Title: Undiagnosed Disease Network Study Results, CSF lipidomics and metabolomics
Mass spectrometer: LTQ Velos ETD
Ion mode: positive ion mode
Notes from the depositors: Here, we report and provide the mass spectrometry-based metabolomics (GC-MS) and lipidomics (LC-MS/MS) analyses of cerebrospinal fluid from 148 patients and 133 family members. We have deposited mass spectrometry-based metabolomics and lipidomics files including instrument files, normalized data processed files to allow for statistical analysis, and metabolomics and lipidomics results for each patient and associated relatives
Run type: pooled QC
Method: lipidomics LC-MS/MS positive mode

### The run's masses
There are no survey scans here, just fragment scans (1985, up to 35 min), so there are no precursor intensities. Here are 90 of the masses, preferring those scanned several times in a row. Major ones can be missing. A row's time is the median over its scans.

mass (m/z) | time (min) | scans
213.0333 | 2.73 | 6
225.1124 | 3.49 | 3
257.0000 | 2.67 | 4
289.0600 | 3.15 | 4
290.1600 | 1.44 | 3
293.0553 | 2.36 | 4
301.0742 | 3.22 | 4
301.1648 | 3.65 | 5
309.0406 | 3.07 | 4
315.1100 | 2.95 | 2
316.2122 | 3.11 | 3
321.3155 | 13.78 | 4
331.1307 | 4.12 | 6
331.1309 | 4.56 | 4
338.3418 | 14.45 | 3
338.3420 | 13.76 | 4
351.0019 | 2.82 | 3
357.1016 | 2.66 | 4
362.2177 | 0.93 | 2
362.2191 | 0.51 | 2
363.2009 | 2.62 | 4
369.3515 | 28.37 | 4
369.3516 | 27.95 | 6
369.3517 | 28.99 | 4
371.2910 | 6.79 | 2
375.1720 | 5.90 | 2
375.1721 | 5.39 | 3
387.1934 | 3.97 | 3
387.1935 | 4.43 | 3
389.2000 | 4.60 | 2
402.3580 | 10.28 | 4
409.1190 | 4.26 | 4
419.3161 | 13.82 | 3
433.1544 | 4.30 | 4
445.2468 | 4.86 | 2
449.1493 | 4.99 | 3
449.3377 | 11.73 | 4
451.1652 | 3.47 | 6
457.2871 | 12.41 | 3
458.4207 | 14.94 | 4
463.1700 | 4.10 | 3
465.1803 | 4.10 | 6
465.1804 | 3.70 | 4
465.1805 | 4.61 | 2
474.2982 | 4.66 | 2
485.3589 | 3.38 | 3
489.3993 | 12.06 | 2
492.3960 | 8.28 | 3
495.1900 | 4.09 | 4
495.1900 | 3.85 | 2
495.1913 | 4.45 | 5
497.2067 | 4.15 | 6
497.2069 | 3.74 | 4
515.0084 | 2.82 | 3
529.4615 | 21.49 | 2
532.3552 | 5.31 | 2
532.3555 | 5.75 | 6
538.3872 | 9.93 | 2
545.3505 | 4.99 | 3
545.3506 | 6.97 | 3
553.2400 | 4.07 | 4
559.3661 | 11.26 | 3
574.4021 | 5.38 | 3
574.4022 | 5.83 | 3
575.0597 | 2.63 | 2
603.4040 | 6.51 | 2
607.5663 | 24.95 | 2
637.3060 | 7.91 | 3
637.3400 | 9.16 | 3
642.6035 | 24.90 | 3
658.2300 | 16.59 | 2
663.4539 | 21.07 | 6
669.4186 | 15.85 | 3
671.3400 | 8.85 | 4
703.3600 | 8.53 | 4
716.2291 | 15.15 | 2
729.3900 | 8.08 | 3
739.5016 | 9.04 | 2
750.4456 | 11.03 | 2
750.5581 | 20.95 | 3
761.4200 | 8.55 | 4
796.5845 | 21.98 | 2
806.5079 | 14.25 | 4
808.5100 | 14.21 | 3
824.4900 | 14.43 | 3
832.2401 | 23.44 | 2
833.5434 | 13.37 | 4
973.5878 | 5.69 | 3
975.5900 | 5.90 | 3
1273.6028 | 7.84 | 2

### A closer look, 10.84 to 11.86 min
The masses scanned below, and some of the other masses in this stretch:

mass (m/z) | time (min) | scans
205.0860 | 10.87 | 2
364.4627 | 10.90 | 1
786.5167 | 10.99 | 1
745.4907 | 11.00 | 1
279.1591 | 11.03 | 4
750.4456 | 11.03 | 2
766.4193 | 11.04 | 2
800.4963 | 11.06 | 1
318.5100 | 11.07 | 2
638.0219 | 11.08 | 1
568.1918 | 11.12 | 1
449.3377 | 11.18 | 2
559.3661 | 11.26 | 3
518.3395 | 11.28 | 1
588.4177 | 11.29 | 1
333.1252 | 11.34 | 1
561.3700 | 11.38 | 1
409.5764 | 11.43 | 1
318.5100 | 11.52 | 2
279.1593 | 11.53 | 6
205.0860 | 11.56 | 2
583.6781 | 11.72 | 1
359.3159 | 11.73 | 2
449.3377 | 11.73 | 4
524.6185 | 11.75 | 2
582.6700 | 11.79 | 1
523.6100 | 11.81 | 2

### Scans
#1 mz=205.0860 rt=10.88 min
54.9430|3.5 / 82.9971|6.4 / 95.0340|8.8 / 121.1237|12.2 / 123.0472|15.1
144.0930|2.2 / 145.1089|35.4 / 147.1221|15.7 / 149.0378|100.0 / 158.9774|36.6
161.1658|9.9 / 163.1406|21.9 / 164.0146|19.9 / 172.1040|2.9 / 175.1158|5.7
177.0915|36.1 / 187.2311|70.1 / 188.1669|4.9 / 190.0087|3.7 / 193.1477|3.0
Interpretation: Best ion formula, uncertain: C12H13O3+. A better scan would help confirm this. Much of the strong signal is not assigned to this ion.

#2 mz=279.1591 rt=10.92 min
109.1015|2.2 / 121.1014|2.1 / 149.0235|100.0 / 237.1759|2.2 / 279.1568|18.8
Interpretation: Tentatively Dibutyl phthalate, CCCCOC(=O)c1ccccc1C(=O)OCCCC or a related isomer (C16H22O4, [M+H]+). Likely class: Benzene and substituted derivatives.
Peaks:
149.0235 C8H5O3+ loss of C8H18O
279.1568 C16H23O4+ (precursor)

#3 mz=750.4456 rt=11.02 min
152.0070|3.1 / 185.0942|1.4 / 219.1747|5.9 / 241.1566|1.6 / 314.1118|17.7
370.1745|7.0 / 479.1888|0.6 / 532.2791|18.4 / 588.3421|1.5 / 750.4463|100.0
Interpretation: Ion C44H61N3NaO6+, likely [M+Na]+ of C44H61N3O6; structure open.
Peaks:
152.0070 C3H3N3NaO3+
185.0942 C11H14NaO+
219.1747 C15H23O+
241.1566 C15H22NaO+
314.1118 C14H17N3NaO4+
370.1745 C18H25N3NaO4+
532.2791 C29H39N3NaO5+
750.4463 C44H61N3NaO6+ (precursor)
Chance of each structure for C44H61N3O6 [M+Na]+:
CC(C)(C)c1cc(Cn2c(=O)n(Cc3cc(C(C)(C)C)c(O)c(C(C)(C)C)c3)c(=O)n(Cc3cc(C(C)(C)C)c(O)c(C(C)(C)C)c3)c2=O)ccc1O 0.24
CCCCc1cc(O)ccc1Cn1c(=O)n(Cc2cc(CCCC)c(O)c(CCCC)c2)c(=O)n(Cc2cc(CCCC)c(O)c(CCCC)c2)c1=O 0.03
none of these 0.73

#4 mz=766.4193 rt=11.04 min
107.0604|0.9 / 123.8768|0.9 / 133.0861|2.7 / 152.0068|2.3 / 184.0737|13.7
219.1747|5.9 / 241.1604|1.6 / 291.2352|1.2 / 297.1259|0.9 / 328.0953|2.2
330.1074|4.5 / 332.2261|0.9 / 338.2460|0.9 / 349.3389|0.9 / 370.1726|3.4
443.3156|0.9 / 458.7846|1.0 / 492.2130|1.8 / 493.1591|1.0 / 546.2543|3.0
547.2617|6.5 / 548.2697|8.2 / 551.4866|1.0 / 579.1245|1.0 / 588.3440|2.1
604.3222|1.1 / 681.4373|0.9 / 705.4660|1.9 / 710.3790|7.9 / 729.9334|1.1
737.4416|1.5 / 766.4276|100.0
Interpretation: Comes out with scan 3, and the two masses fit one molecule, C44H61N3O6, as [M+Na]+ there and [M+K]+ here. Going by this scan only: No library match. No confident formula. Low-mass fragments fit 133.0861 C6H13O3+, 107.0604 C6H7N2+. Possible markers: 133.0861 (polyethylene glycol unit).

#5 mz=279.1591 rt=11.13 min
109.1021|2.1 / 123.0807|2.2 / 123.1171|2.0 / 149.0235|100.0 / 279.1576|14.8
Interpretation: Tentatively Dibutyl phthalate, CCCCOC(=O)c1ccccc1C(=O)OCCCC or a related isomer (C16H22O4, [M+H]+). Likely class: Benzene and substituted derivatives.
Peaks:
149.0235 C8H5O3+ loss of C8H18O
279.1576 C16H23O4+ (precursor)

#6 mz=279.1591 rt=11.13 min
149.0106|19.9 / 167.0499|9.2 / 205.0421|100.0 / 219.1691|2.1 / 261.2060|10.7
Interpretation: Ion formula C16H23O4+; adduct and structure open. A better scan would help confirm this. Much of the strong signal is not assigned to this ion.

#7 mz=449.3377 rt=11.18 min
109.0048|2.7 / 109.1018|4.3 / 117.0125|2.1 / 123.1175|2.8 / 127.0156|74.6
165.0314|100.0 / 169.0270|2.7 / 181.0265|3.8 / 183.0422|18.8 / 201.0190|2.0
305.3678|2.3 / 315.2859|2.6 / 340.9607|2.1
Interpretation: Best ion formula, uncertain: C26H45N2O4+. A better scan would help confirm this. Much of the strong signal is not assigned to this ion.

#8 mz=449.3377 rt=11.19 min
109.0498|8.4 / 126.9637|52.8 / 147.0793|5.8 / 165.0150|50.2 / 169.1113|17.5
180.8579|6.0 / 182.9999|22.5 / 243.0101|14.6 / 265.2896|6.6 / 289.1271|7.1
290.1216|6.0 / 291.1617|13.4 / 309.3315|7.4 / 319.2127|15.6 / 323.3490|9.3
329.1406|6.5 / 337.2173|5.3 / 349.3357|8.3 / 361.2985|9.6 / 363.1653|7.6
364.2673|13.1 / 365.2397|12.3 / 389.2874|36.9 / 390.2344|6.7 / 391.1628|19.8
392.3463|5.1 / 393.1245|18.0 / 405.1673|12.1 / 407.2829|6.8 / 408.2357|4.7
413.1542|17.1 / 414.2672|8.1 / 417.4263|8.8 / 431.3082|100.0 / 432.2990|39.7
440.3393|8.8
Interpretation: Best ion formula, uncertain: C26H45N2O4+. A better scan would help confirm this.

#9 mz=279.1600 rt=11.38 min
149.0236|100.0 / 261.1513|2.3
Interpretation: Best ion formula, uncertain: C16H23O4+.
Peaks:
149.0236 C8H5O3+ loss of C8H18O
Chance of each structure for C16H22O4 [M+H]+:
Dibutyl phthalate, CCCCOC(=O)c1ccccc1C(=O)OCCCC 0.30
none of these 0.70

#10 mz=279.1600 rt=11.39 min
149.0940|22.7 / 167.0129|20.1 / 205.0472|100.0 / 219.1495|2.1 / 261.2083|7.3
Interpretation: Best ion formula, uncertain: C16H23O4+. A better scan would help confirm this. Much of the strong signal is not assigned to this ion.

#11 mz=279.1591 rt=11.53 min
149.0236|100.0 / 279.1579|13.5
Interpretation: Ion C16H23O4+, likely [M+H]+ of C16H22O4; structure open. Likely class: Benzene and substituted derivatives.
Peaks:
149.0236 C8H5O3+ loss of C8H18O
279.1579 C16H23O4+ (precursor)

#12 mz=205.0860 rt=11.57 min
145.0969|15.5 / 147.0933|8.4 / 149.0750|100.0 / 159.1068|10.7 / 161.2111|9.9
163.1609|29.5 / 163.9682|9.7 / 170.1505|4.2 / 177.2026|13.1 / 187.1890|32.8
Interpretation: Best ion formula, uncertain: C12H13O3+. A better scan would help confirm this. Much of the strong signal is not assigned to this ion.

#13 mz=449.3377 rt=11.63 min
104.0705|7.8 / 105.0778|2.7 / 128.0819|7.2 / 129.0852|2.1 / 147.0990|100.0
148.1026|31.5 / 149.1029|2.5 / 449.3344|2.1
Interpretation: Best ion formula, uncertain: C26H45N2O4+. A better scan would help confirm this. Much of the strong signal is not assigned to this ion.

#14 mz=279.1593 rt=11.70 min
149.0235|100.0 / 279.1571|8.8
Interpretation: Tentatively Dibutyl phthalate, CCCCOC(=O)c1ccccc1C(=O)OCCCC or a related isomer (C16H22O4, [M+H]+). Likely class: Benzene and substituted derivatives.
Peaks:
149.0235 C8H5O3+ loss of C8H18O
279.1571 C16H23O4+ (precursor)

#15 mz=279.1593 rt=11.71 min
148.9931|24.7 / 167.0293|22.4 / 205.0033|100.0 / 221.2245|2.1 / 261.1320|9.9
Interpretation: Ion formula C16H23O4+; adduct and structure open. A better scan would help confirm this. Much of the strong signal is not assigned to this ion.

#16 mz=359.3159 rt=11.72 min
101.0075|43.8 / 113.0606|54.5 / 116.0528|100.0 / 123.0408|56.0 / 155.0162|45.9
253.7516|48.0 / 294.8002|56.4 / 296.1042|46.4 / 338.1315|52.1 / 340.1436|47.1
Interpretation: Ion formula C21H43O4+; adduct and structure open. A better scan would help confirm this.

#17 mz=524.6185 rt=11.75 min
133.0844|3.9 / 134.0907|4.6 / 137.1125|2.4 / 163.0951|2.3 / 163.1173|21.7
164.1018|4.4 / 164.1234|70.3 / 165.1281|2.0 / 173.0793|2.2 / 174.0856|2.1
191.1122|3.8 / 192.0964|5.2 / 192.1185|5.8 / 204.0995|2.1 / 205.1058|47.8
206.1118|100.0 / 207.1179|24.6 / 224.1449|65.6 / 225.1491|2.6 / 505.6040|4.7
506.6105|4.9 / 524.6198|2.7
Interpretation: Reads as inorganic or metal-containing ion. A better scan would help confirm this.

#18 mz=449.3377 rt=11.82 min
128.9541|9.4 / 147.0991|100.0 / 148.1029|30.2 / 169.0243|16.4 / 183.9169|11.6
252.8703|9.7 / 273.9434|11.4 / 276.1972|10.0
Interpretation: Best ion formula, uncertain: C26H45N2O4+. A better scan would help confirm this. Much of the strong signal is not assigned to this ion.

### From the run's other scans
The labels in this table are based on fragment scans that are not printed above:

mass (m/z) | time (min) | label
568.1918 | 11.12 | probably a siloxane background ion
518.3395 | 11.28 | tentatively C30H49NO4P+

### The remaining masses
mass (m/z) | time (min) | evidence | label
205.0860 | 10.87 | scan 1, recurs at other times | tentatively C12H13O3+ (the spectrum may be mixed) (perhaps background, or a peak's tail)
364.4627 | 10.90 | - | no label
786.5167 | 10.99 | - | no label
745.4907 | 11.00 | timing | probably [M+NH4]+ of the molecule that gives 750.4456 (C44H61N3O6)
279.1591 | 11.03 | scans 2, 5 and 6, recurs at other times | tentatively Dibutyl phthalate or an isomer, C16H22O4 [M+H]+, usually a lab contaminant (perhaps background, or a peak's tail)
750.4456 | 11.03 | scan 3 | probably C44H61N3O6 [M+Na]+
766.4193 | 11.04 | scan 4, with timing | probably [M+K]+ of the molecule that gives 750.4456 (C44H61N3O6)
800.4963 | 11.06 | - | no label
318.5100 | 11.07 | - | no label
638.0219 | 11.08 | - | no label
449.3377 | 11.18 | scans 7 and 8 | tentatively C26H45N2O4+ (the spectrum may be mixed)
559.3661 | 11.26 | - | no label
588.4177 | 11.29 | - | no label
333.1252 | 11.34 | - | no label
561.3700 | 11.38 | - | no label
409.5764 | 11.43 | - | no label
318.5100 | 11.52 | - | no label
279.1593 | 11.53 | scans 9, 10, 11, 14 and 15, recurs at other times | tentatively Dibutyl phthalate or an isomer, C16H22O4 [M+H]+, usually a lab contaminant (perhaps background, or a peak's tail)
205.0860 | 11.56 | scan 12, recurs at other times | tentatively C12H13O3+ (the spectrum may be mixed) (perhaps background, or a peak's tail)
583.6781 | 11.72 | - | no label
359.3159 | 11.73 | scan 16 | probably C21H43O4+
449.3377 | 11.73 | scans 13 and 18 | tentatively C26H45N2O4+ (the spectrum may be mixed)
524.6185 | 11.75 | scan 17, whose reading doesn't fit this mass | no label
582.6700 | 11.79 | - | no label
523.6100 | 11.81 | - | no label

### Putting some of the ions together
- At 11.03 min, 3 masses probably come from one molecule, C44H61N3O6: 750.4456 [M+Na]+, 745.4907 [M+NH4]+ and 766.4193 [M+K]+.